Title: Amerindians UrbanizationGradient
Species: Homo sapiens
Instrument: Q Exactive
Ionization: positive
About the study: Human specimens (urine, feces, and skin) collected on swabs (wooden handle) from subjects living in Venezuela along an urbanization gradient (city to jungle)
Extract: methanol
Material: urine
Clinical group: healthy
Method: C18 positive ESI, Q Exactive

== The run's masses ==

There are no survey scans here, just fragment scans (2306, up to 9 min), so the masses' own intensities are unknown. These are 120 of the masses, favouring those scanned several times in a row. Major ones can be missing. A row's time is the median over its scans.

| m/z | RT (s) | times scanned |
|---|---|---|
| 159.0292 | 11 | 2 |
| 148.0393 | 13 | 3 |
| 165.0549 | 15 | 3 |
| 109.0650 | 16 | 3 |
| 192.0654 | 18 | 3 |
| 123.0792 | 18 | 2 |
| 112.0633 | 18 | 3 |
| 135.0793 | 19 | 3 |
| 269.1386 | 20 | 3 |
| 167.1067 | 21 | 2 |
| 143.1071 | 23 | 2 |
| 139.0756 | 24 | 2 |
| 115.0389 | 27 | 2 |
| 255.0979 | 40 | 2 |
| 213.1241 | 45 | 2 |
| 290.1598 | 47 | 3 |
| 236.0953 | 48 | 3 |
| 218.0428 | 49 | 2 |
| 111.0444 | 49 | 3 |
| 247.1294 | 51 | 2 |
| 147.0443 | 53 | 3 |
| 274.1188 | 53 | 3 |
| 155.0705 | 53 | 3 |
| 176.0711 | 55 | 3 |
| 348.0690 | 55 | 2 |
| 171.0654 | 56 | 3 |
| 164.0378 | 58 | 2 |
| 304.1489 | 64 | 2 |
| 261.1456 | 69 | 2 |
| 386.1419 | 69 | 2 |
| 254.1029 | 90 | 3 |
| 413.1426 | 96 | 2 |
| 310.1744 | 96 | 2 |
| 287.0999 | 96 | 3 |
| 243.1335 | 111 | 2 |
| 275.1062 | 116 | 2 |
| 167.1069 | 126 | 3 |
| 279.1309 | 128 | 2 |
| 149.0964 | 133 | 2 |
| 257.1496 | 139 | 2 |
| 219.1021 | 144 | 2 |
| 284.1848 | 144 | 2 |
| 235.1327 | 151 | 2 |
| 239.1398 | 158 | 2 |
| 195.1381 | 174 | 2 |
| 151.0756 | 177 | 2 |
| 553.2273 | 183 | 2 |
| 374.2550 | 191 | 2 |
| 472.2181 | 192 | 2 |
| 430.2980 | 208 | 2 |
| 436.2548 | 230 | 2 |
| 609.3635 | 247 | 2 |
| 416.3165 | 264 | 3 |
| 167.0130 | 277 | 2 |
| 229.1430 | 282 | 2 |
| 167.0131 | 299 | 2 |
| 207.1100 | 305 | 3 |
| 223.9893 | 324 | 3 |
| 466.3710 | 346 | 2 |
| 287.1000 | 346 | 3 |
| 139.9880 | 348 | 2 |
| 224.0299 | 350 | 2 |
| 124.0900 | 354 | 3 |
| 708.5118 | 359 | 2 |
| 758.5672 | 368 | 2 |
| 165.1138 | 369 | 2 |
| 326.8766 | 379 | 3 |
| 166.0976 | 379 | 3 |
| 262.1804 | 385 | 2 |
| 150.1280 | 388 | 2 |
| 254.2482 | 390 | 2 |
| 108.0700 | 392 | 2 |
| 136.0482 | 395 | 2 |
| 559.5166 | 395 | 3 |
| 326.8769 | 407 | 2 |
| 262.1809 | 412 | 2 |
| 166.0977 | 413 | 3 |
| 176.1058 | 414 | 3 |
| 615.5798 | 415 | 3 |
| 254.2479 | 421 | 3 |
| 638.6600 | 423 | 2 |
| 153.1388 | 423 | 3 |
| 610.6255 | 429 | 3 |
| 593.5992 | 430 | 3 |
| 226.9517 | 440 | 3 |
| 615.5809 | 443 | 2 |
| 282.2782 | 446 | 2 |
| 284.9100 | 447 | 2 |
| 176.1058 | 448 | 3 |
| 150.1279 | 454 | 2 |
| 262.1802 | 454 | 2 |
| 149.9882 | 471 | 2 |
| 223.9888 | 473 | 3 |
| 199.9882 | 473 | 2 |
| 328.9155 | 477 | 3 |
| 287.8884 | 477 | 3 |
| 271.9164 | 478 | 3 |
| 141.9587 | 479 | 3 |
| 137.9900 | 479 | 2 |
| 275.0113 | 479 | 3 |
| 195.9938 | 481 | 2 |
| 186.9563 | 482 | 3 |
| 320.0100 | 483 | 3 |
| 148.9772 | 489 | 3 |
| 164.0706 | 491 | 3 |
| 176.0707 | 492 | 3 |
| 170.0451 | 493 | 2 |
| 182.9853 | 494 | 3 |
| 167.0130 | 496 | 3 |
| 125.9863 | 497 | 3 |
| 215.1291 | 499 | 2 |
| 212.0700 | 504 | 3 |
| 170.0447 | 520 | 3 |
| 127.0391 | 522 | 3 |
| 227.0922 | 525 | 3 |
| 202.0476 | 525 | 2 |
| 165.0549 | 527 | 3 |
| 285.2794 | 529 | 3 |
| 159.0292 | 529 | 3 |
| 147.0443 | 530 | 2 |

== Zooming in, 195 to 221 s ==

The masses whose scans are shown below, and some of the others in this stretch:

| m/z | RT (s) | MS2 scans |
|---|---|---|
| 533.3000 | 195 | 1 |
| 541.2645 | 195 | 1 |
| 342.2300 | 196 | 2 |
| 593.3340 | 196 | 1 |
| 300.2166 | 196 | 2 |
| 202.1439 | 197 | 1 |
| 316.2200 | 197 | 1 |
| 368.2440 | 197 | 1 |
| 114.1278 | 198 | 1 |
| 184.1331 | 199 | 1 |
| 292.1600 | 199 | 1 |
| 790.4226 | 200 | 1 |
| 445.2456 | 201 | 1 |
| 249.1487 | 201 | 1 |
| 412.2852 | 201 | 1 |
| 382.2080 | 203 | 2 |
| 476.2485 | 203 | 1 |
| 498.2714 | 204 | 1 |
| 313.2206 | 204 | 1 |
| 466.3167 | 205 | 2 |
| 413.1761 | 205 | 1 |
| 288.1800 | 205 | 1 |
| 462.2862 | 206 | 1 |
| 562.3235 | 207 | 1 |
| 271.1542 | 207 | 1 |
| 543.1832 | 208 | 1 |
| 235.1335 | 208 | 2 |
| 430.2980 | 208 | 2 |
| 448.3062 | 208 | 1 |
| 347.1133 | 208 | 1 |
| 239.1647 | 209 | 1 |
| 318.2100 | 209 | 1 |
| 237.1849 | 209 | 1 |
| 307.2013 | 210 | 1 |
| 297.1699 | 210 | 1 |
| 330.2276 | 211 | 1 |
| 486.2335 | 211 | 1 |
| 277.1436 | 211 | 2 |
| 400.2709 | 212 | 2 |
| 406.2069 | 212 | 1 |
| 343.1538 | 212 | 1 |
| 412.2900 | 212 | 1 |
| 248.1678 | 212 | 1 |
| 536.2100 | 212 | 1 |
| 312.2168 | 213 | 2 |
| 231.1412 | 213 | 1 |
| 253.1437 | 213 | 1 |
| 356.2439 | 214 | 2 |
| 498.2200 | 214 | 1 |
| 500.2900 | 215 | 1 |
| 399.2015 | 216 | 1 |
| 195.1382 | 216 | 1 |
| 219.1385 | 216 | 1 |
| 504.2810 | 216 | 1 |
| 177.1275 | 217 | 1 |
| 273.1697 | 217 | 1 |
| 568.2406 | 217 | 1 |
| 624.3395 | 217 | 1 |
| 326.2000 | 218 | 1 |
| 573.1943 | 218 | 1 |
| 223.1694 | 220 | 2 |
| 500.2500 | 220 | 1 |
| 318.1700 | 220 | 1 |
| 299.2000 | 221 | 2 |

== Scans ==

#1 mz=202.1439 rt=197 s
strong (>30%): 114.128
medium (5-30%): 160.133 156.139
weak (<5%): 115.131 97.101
Likely N-Acetylaminooctanoic acid, CCCCCCC(NC(C)=O)C(=O)O (C10H19NO3, [M+H]+). (p = 0.73). Likely class: Carboxylic acids and derivatives.
Structure candidates for C10H19NO3 [M+H]+, most likely first:
  N-Acetylaminooctanoic acid, CCCCCCC(NC(C)=O)C(=O)O 73%
  none of these 27%
Annotated peaks:
  114.128 = C7H16N+ loss of C3H4O3
  156.139 = C9H18NO+ loss of CH2O2
  160.133 = C8H18NO2+ loss of C2H2O

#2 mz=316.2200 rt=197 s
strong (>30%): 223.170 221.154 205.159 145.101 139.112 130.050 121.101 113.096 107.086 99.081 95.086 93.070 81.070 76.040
Fragments with one fitting formula: 107.086 C8H11+, 99.081 C6H11O+, 95.086 C7H11+, 93.070 C7H9+, 81.070 C6H9+, 76.040 C2H6NO2+.

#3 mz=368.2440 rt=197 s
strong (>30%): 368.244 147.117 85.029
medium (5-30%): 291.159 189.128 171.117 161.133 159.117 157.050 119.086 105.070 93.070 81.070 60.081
CAR 13:3;O, C20H33NO5, [M+H]+; acylcarnitine by its class-specific fragments. Only the carbons, unsaturation and extra oxygens of the chain are known.
Annotated peaks:
  60.081 = C3H10N+
  81.070 = C6H9+
  85.029 = C4H5O2+
  93.070 = C7H9+
  105.070 = C8H9+
  119.086 = C9H11+
  147.117 = C11H15+
  157.050 = C7H9O4+
  159.117 = C12H15+
  161.133 = C12H17+
  171.117 = C13H15+
  189.128 = C13H17O+ loss of C7H17NO4
  291.159 = C17H23O4+
  368.244 = precursor

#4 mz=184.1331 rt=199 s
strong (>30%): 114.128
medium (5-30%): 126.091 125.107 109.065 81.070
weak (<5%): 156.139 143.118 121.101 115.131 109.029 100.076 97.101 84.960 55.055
Ion formula C10H18NO2+; adduct and structure open. (p = 0.99).
Structure candidates for C10H19NO3 [M+H-H2O]+, most likely first:
  N-Acetylaminooctanoic acid, CCCCCCC(NC(C)=O)C(=O)O 29%
  none of these 71%
Annotated peaks:
  81.070 = C6H9+ loss of C4H9NO2
  109.065 = C7H9O+ loss of C3H9NO
  114.128 = C7H16N+ loss of C3H2O2
  126.091 = C7H12NO+ loss of C3H6O
  156.139 = C9H18NO+ loss of CO

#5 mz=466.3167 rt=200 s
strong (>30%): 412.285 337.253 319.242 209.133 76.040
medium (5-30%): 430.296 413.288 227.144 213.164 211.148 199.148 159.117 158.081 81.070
[M+H]+, C26H43NO6, CC(CCC(=O)NCC(=O)O)C1CCC2C3C(O)CC4CC(O)CCC4(C)C3CC(O)C12C, glycocholic acid [level 2]. Compound class: Lipids and lipid-like molecules > Steroids and steroid derivatives.
Annotated peaks:
  76.040 = C2H6NO2+
  81.070 = C6H9+
  158.081 = C7H12NO3+ (piece *C(C)CCC(=O)NCC(=O)O)
  159.117 = C12H15+
  199.148 = C15H19+
  209.133 = C16H17+
  211.148 = C16H19+
  213.164 = C16H21+
  227.144 = C16H19O+
  319.242 = C24H31+
  337.253 = C24H33O+
  412.285 = C26H38NO3+ loss of 3 H2O
  430.296 = C26H40NO4+ loss of 2 H2O

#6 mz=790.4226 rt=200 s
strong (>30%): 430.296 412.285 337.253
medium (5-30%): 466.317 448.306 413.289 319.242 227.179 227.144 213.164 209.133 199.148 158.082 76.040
Best ion formula, uncertain: C38H64NO16+. (p = 0.55).
Annotated peaks:
  76.040 = C2H6NO2+
  158.082 = C7H12NO3+
  199.148 = C15H19+
  209.133 = C16H17+
  213.164 = C16H21+
  227.144 = C16H19O+
  227.179 = C17H23+
  319.242 = C24H31+
  337.253 = C24H33O+
  412.285 = C26H38NO3+
  430.296 = C26H40NO4+
  448.306 = C26H42NO5+
  466.317 = C26H44NO6+

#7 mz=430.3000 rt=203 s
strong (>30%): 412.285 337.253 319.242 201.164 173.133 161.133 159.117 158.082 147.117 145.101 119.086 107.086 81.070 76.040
Fragments with one fitting formula: 173.133 C13H17+, 161.133 C12H17+, 159.117 C12H15+, 158.082 C7H12NO3+, 147.117 C11H15+, 145.101 C11H13+, 119.086 C9H11+, 107.086 C8H11+, 81.070 C6H9+, 76.040 C2H6NO2+.

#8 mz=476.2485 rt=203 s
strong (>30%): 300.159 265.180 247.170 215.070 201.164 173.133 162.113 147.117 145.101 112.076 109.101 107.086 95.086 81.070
Ion formula C22H38NO10+; adduct and structure open. (p = 0.98).
Annotated peaks:
  81.070 = C6H9+
  95.086 = C7H11+
  107.086 = C8H11+
  109.101 = C8H13+
  145.101 = C11H13+
  147.117 = C11H15+
  162.113 = C7H16NO3+
  173.133 = C13H17+
  201.164 = C15H21+
  215.070 = C13H11O3+
  247.170 = C16H23O2+
  265.180 = C16H25O3+

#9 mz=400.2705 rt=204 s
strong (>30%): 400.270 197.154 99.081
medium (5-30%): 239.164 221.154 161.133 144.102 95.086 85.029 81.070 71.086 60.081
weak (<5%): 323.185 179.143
A weak lead: CAR 14:2;O2, C21H37NO6, [M+H]+. (p = 0.51).
Annotated peaks:
  60.081 = C3H10N+
  71.086 = C5H11+
  81.070 = C6H9+
  85.029 = C4H5O2+
  95.086 = C7H11+
  99.081 = C6H11O+
  144.102 = C7H14NO2+
  161.133 = C12H17+
  179.143 = C12H19O+
  197.154 = C12H21O2+
  221.154 = C14H21O2+ loss of C7H17NO4
  239.164 = C14H23O3+ loss of C7H15NO3
  323.185 = C18H27O5+
  400.270 = precursor

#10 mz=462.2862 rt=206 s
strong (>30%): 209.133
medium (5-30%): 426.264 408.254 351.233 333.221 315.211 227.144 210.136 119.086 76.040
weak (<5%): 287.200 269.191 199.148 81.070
Ion C26H40NO6+, likely [M+H]+ of C26H39NO6; structure open. (p = 0.80).
Structure candidates for C26H39NO6 [M+H]+, most likely first:
  CC(CCC(=O)NCC(=O)O)C1CCC2C3C(O)CC4=CC(=O)CCC4(C)C3CC(O)C12C (in silico) 10%
  none of these 90%
Annotated peaks:
  76.040 = C2H6NO2+
  119.086 = C9H11+
  199.148 = C15H19+
  209.133 = C16H17+
  227.144 = C16H19O+
  315.211 = C24H27+
  333.221 = C24H29O+
  351.233 = C24H31O2+
  408.254 = C26H34NO3+ loss of 3 H2O
  426.264 = C26H36NO4+ loss of 2 H2O

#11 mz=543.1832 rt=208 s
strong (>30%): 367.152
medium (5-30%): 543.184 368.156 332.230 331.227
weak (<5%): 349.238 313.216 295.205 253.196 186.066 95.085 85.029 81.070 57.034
Best ion formula, uncertain: C26H32NaO11+. (p = 0.83).
Annotated peaks:
  367.152 = C20H24NaO5+ loss of C6H8O6
  543.184 = precursor

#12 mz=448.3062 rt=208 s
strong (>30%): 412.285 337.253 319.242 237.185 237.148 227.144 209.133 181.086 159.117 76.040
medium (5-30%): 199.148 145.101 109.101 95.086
Comes out with scan 5, and together they fit one molecule, C26H43NO6, as [M+H]+ there and [M+H-H2O]+ here. So this ion is probably C26H42NO5+.
Annotated peaks:
  76.040 = C2H6NO2+
  95.086 = C7H11+
  109.101 = C8H13+
  145.101 = C11H13+
  159.117 = C12H15+
  181.086 = C10H13O3+
  199.148 = C15H19+
  209.133 = C16H17+
  227.144 = C16H19O+
  237.148 = C14H21O3+
  237.185 = C15H25O2+
  319.242 = C24H31+
  337.253 = C24H33O+
  412.285 = C26H38NO3+ loss of 2 H2O

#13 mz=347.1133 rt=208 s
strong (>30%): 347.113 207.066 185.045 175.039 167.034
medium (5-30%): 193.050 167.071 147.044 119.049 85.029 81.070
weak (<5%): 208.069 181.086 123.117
Ion C18H19O7+, likely [M+H]+ of C18H18O7; structure open. (p = 0.96).
Annotated peaks:
  81.070 = C6H9+
  85.029 = C4H5O2+
  119.049 = C8H7O+
  147.044 = C9H7O2+
  167.034 = C8H7O4+ loss of C10H12O3
  167.071 = C9H11O3+ loss of C9H8O4
  175.039 = C10H7O3+ loss of C8H12O4
  181.086 = C10H13O3+ loss of C8H6O4
  185.045 = C8H9O5+ loss of C10H10O2
  193.050 = C10H9O4+ loss of C8H10O3
  207.066 = C11H11O4+ loss of C7H8O3
  347.113 = precursor

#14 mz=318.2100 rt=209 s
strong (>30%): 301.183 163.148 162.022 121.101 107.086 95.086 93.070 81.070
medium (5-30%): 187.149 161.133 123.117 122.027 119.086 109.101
Best ion formula, uncertain: C16H32NO3S+. (p = 0.76).
Annotated peaks:
  81.070 = C6H9+
  93.070 = C7H9+
  95.086 = C7H11+
  107.086 = C8H11+
  109.101 = C8H13+
  119.086 = C9H11+
  121.101 = C9H13+
  122.027 = C3H8NO2S+ loss of C13H24O
  123.117 = C9H15+ loss of C7H17NO3S
  161.133 = C12H17+
  162.022 = C5H8NO3S+ loss of C11H24
  163.148 = C12H19+
  187.149 = C14H19+
  301.183 = C16H29O3S+ loss of NH3

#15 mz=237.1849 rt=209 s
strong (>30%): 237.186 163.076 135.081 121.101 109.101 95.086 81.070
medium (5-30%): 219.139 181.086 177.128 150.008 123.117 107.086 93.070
Ion formula C15H25O2+; adduct and structure open. (p = 1.00).
Annotated peaks:
  81.070 = C6H9+ loss of C9H16O2
  93.070 = C7H9+ loss of C8H16O2
  95.086 = C7H11+ loss of C8H14O2
  107.086 = C8H11+ loss of C7H14O2
  109.101 = C8H13+ loss of C7H12O2
  121.101 = C9H13+ loss of C6H12O2
  123.117 = C9H15+ loss of C6H10O2
  135.081 = C9H11O+ loss of C6H14O
  177.128 = C12H17O+ loss of C3H8O
  237.186 = precursor

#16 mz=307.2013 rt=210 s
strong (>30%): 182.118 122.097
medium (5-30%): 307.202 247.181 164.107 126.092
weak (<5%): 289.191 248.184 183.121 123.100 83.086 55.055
Best ion formula, uncertain: C17H27N2O3+. (p = 0.51).
Annotated peaks:
  83.086 = C6H11+
  122.097 = C8H12N+ loss of C9H15NO3
  126.092 = C7H12NO+ loss of C10H15NO2
  164.107 = C10H14NO+ loss of C7H13NO2
  182.118 = C10H16NO2+ loss of C7H11NO
  247.181 = C15H23N2O+ loss of C2H4O2
  307.202 = precursor

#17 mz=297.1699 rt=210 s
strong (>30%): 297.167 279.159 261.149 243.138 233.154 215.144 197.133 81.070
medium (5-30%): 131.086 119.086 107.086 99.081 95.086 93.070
Ion formula C16H25O5+; adduct and structure open. (p = 0.93).
Annotated peaks:
  81.070 = C6H9+
  93.070 = C7H9+
  95.086 = C7H11+
  99.081 = C6H11O+ loss of C10H14O4
  107.086 = C8H11+ loss of C8H14O5
  119.086 = C9H11+ loss of C7H14O5
  131.086 = C10H11+ loss of C6H14O5
  197.133 = C15H17+
  215.144 = C15H19O+
  233.154 = C15H21O2+ loss of CH2O2 + H2O
  243.138 = C16H19O2+ loss of 3 H2O
  261.149 = C16H21O3+ loss of 2 H2O
  279.159 = C16H23O4+ loss of H2O
  297.167 = precursor

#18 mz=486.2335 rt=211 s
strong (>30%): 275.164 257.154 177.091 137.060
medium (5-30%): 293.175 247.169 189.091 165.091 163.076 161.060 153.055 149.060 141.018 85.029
Ion C23H36NO10+, likely [M+NH4]+ of C23H32O10; structure open. (p = 0.97).
Annotated peaks:
  85.029 = C4H5O2+
  137.060 = C8H9O2+
  141.018 = C6H5O4+
  149.060 = C9H9O2+
  153.055 = C8H9O3+
  161.060 = C10H9O2+
  163.076 = C10H11O2+
  165.091 = C10H13O2+
  177.091 = C11H13O2+
  189.091 = C12H13O2+
  247.169 = C16H23O2+
  257.154 = C17H21O2+
  275.164 = C17H23O3+
  293.175 = C17H25O4+ loss of C6H11NO6

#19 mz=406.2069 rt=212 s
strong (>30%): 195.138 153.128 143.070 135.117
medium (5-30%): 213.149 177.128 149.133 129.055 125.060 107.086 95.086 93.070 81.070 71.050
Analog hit: 2-[2-[(Z)-pent-2-enyl]-3-[3,4,5-trihydroxy-6-(hydroxymethyl)oxan-2-yl]oxycyclopentyl]acetic acid | CCC=CCC1C(CC(=O)O)CCC1OC1OC(CO)C(O)C(O)C1O | [M+NH4]+ | delta +13.9793 | +O -H2. So [M+NH4]+ of C18H28O9. The formula is firmer than the structure.
Annotated peaks:
  71.050 = C4H7O+
  81.070 = C6H9+
  93.070 = C7H9+
  95.086 = C7H11+
  107.086 = C8H11+
  125.060 = C7H9O2+
  135.117 = C10H15+
  149.133 = C11H17+
  153.128 = C10H17O+
  177.128 = C12H17O+
  195.138 = C12H19O2+

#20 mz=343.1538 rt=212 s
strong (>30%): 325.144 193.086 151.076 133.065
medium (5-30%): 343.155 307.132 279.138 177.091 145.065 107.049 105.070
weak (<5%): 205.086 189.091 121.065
Ion formula C20H23O5+; adduct and structure open. (p = 1.00).
Annotated peaks:
  105.070 = C8H9+
  107.049 = C7H7O+
  121.065 = C8H9O+
  133.065 = C9H9O+
  145.065 = C10H9O+ loss of C10H14O4
  151.076 = C9H11O2+ loss of C11H12O3
  177.091 = C11H13O2+ loss of C9H10O3
  189.091 = C12H13O2+ loss of C8H10O3
  193.086 = C11H13O3+ loss of C9H10O2
  205.086 = C12H13O3+ loss of C8H10O2
  279.138 = C19H19O2+ loss of CH2O2 + H2O
  307.132 = C20H19O3+ loss of 2 H2O
  325.144 = C20H21O4+ loss of H2O
  343.155 = precursor

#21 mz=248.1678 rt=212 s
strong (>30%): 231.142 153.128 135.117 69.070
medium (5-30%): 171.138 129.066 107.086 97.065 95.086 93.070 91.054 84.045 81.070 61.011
Ion formula C12H26NO2S+; adduct and structure open. (p = 0.98).
Annotated peaks:
  61.011 = C2H5S+ loss of C10H21NO2
  69.070 = C5H9+ loss of C7H17NO2S
  81.070 = C6H9+
  84.045 = C4H6NO+
  91.054 = C7H7+
  93.070 = C7H9+
  95.086 = C7H11+
  97.065 = C6H9O+
  107.086 = C8H11+
  135.117 = C10H15+
  153.128 = C10H17O+
  171.138 = C10H19O2+ loss of C2H7NS
  231.142 = C12H23O2S+ loss of NH3

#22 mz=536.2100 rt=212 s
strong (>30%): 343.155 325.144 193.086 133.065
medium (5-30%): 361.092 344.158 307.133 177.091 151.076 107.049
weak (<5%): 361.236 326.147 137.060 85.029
Candidate ion formulas, none certain: C21H34N3O13+ 0.09. Fragments with one fitting formula: 107.049 C7H7O+.

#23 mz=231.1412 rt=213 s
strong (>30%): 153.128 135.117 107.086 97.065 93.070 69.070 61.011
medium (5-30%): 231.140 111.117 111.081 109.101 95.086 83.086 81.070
Ion formula C12H23O2S+; adduct and structure open. (p = 0.99).
Annotated peaks:
  61.011 = C2H5S+ loss of C10H18O2
  69.070 = C5H9+ loss of C7H14O2S
  81.070 = C6H9+ loss of C6H14O2S
  83.086 = C6H11+ loss of C6H12O2S
  93.070 = C7H9+
  95.086 = C7H11+ loss of C5H12O2S
  97.065 = C6H9O+ loss of C6H14OS
  107.086 = C8H11+
  109.101 = C8H13+ loss of C4H10O2S
  111.081 = C7H11O+ loss of C5H12OS
  111.117 = C8H15+ loss of C4H8O2S
  135.117 = C10H15+
  153.128 = C10H17O+ loss of C2H6OS
  231.140 = precursor

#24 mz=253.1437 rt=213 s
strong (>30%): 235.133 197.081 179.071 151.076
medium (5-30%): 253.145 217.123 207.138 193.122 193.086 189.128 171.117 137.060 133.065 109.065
Ion formula C14H21O4+; adduct and structure open. (p = 1.00).
Annotated peaks:
  109.065 = C7H9O+ loss of C7H12O3
  133.065 = C9H9O+ loss of C5H12O3
  137.060 = C8H9O2+ loss of C6H12O2
  151.076 = C9H11O2+ loss of C5H10O2
  171.117 = C13H15+
  179.071 = C10H11O3+ loss of C4H10O
  189.128 = C13H17O+ loss of CH2O2 + H2O
  193.086 = C11H13O3+ loss of C3H8O
  193.122 = C12H17O2+ loss of C2H4O2
  197.081 = C10H13O4+ loss of C4H8
  207.138 = C13H19O2+ loss of CH2O2
  217.123 = C14H17O2+ loss of 2 H2O
  235.133 = C14H19O3+ loss of H2O
  253.145 = precursor

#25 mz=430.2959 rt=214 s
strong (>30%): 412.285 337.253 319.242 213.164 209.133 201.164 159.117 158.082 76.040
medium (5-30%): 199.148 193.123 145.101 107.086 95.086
Ion formula C26H40NO4+; adduct and structure open. (p = 1.00).
Annotated peaks:
  76.040 = C2H6NO2+
  95.086 = C7H11+
  107.086 = C8H11+
  145.101 = C11H13+
  158.082 = C7H12NO3+
  159.117 = C12H15+
  193.123 = C12H17O2+
  199.148 = C15H19+
  201.164 = C15H21+
  209.133 = C16H17+
  213.164 = C16H21+
  319.242 = C24H31+
  337.253 = C24H33O+ loss of C2H7NO3
  412.285 = C26H38NO3+ loss of H2O

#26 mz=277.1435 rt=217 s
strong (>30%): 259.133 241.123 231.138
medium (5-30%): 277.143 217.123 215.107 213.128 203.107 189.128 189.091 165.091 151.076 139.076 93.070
Ion C16H21O4+, likely [M+H]+ of C16H20O4; structure open. (p = 0.84).
Structure candidates, most likely first:
  CC1=C(C)C(=O)C(CCC2(C)CCC(=O)O2)=C(C)C1=O as [M+H]+ 21%
  CC(=CCC1=C(C)C(=O)C(C)=C(C)C1=O)CCC(=O)O as [M+H]+ 16%
  Tocopheronic acid, CC1=C(C)C(=O)C(CCC(C)(O)CCC(=O)O)=C(C)C1=O as [M+H-H2O]+ 7%
  none of these 56%
Annotated peaks:
  93.070 = C7H9+ loss of C9H12O4
  139.076 = C8H11O2+ loss of C8H10O2
  151.076 = C9H11O2+ loss of C7H10O2
  165.091 = C10H13O2+ loss of C6H8O2
  189.091 = C12H13O2+ loss of C4H8O2
  189.128 = C13H17O+ loss of C3H4O3
  203.107 = C13H15O2+ loss of C3H6O2
  213.128 = C15H17O+ loss of CH2O2 + H2O
  215.107 = C14H15O2+ loss of C2H6O2
  217.123 = C14H17O2+ loss of C2H4O2
  231.138 = C15H19O2+ loss of CH2O2
  241.123 = C16H17O2+ loss of 2 H2O
  259.133 = C16H19O3+ loss of H2O
  277.143 = precursor

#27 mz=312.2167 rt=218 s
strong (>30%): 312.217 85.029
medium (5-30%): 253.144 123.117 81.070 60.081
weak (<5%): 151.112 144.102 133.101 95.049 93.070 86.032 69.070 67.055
Fragments are those of a acylcarnitine. Mass fits CAR 10:2, C17H29NO4, as [M+H]+.
Annotated peaks:
  60.081 = C3H10N+
  67.055 = C5H7+
  81.070 = C6H9+
  85.029 = C4H5O2+
  123.117 = C9H15+ loss of C8H15NO4
  151.112 = C10H15O+ loss of C7H15NO3
  253.144 = C14H21O4+ loss of C3H9N
  312.217 = precursor

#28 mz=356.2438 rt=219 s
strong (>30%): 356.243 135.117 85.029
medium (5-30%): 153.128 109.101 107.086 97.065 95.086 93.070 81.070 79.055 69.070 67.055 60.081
Fragments are those of a acylcarnitine. Mass fits CAR 12:2;O, C19H33NO5, as [M+H]+.
Annotated peaks:
  60.081 = C3H10N+
  67.055 = C5H7+
  69.070 = C5H9+
  79.055 = C6H7+
  81.070 = C6H9+
  85.029 = C4H5O2+
  93.070 = C7H9+
  95.086 = C7H11+
  97.065 = C6H9O+
  107.086 = C8H11+
  109.101 = C8H13+
  135.117 = C10H15+
  153.128 = C10H17O+
  356.243 = precursor

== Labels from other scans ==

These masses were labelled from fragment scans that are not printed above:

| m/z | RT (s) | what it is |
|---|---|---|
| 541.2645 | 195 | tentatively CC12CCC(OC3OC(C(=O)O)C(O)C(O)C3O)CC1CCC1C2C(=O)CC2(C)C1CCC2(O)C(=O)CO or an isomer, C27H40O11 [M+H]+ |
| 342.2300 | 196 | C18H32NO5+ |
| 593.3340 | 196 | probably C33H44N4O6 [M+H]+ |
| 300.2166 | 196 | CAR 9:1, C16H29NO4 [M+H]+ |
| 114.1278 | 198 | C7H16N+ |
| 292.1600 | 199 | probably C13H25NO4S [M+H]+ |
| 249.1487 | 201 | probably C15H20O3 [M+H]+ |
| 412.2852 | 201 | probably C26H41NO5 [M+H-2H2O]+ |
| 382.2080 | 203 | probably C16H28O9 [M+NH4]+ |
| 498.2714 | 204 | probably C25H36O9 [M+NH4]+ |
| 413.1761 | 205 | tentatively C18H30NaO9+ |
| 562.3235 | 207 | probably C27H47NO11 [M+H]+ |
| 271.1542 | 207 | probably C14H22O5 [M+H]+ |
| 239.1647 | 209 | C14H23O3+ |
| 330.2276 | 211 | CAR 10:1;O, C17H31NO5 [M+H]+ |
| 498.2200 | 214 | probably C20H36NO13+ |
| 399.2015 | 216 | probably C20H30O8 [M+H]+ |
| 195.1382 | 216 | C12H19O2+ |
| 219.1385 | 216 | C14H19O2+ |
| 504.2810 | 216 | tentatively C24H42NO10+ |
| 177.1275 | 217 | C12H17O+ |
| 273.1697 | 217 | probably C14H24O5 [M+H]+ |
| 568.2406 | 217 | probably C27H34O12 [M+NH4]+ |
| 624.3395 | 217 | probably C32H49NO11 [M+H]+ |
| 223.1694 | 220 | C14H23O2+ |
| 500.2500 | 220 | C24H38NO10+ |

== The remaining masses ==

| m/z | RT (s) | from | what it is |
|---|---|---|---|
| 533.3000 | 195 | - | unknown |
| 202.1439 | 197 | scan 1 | likely N-Acetylaminooctanoic acid, C10H19NO3 [M+H]+ |
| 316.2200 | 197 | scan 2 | unknown |
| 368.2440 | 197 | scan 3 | CAR 13:3;O, C20H33NO5 [M+H]+ |
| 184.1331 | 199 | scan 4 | C10H18NO2+ |
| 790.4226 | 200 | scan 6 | tentatively C38H64NO16+ |
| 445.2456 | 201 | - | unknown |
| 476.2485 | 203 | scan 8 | C22H38NO10+ |
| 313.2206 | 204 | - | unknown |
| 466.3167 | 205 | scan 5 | putatively glycocholic acid, C26H43NO6 [M+H]+ |
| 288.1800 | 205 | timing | probably [M+NH4]+ of the molecule that gives 271.1542 (C14H22O5) |
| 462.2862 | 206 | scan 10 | probably C26H39NO6 [M+H]+ |
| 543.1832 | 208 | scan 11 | tentatively C26H32NaO11+ |
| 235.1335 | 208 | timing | probably [M+H-2H2O]+ of the molecule that gives 271.1542 (C14H22O5) |
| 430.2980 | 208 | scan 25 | C26H40NO4+ |
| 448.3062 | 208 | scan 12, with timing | probably [M+H-H2O]+ of the molecule that gives 466.3167 (putatively glycocholic acid) |
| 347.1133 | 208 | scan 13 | probably C18H18O7 [M+H]+ |
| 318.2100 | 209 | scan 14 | tentatively C16H32NO3S+ |
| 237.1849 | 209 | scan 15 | C15H25O2+ |
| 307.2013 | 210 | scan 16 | tentatively C17H27N2O3+ |
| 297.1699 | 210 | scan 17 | C16H25O5+ |
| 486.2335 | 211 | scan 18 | probably C23H32O10 [M+NH4]+ |
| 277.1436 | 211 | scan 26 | probably C16H20O4 [M+H]+ |
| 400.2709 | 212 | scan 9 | tentatively CAR 14:2;O2, C21H37NO6 [M+H]+ |
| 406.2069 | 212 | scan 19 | probably C18H28O9 [M+NH4]+ |
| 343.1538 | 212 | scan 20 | C20H23O5+ |
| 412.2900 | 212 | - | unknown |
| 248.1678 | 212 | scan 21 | C12H26NO2S+ |
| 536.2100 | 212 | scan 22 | unknown |
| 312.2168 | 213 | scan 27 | CAR 10:2, C17H29NO4 [M+H]+ |
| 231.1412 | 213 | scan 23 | C12H23O2S+ |
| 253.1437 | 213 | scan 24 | C14H21O4+ |
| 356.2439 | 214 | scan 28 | CAR 12:2;O, C19H33NO5 [M+H]+ |
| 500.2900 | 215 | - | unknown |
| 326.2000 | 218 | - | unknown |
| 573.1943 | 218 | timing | probably [M+Na]+ of the molecule that gives 568.2406 (C27H34O12) |
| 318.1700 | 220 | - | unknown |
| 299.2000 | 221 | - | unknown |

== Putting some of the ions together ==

- At 205 s, 2 masses probably come from one molecule, putatively glycocholic acid (C26H43NO6): 466.3167 [M+H]+ and 448.3062 [M+H-H2O]+.
- At 207 s, 3 masses probably come from one molecule, C14H22O5: 271.1542 [M+H]+, 288.1800 [M+NH4]+ and 235.1335 [M+H-2H2O]+.
- At 217 s, 2 masses probably come from one molecule, C27H34O12: 568.2406 [M+NH4]+ and 573.1943 [M+Na]+.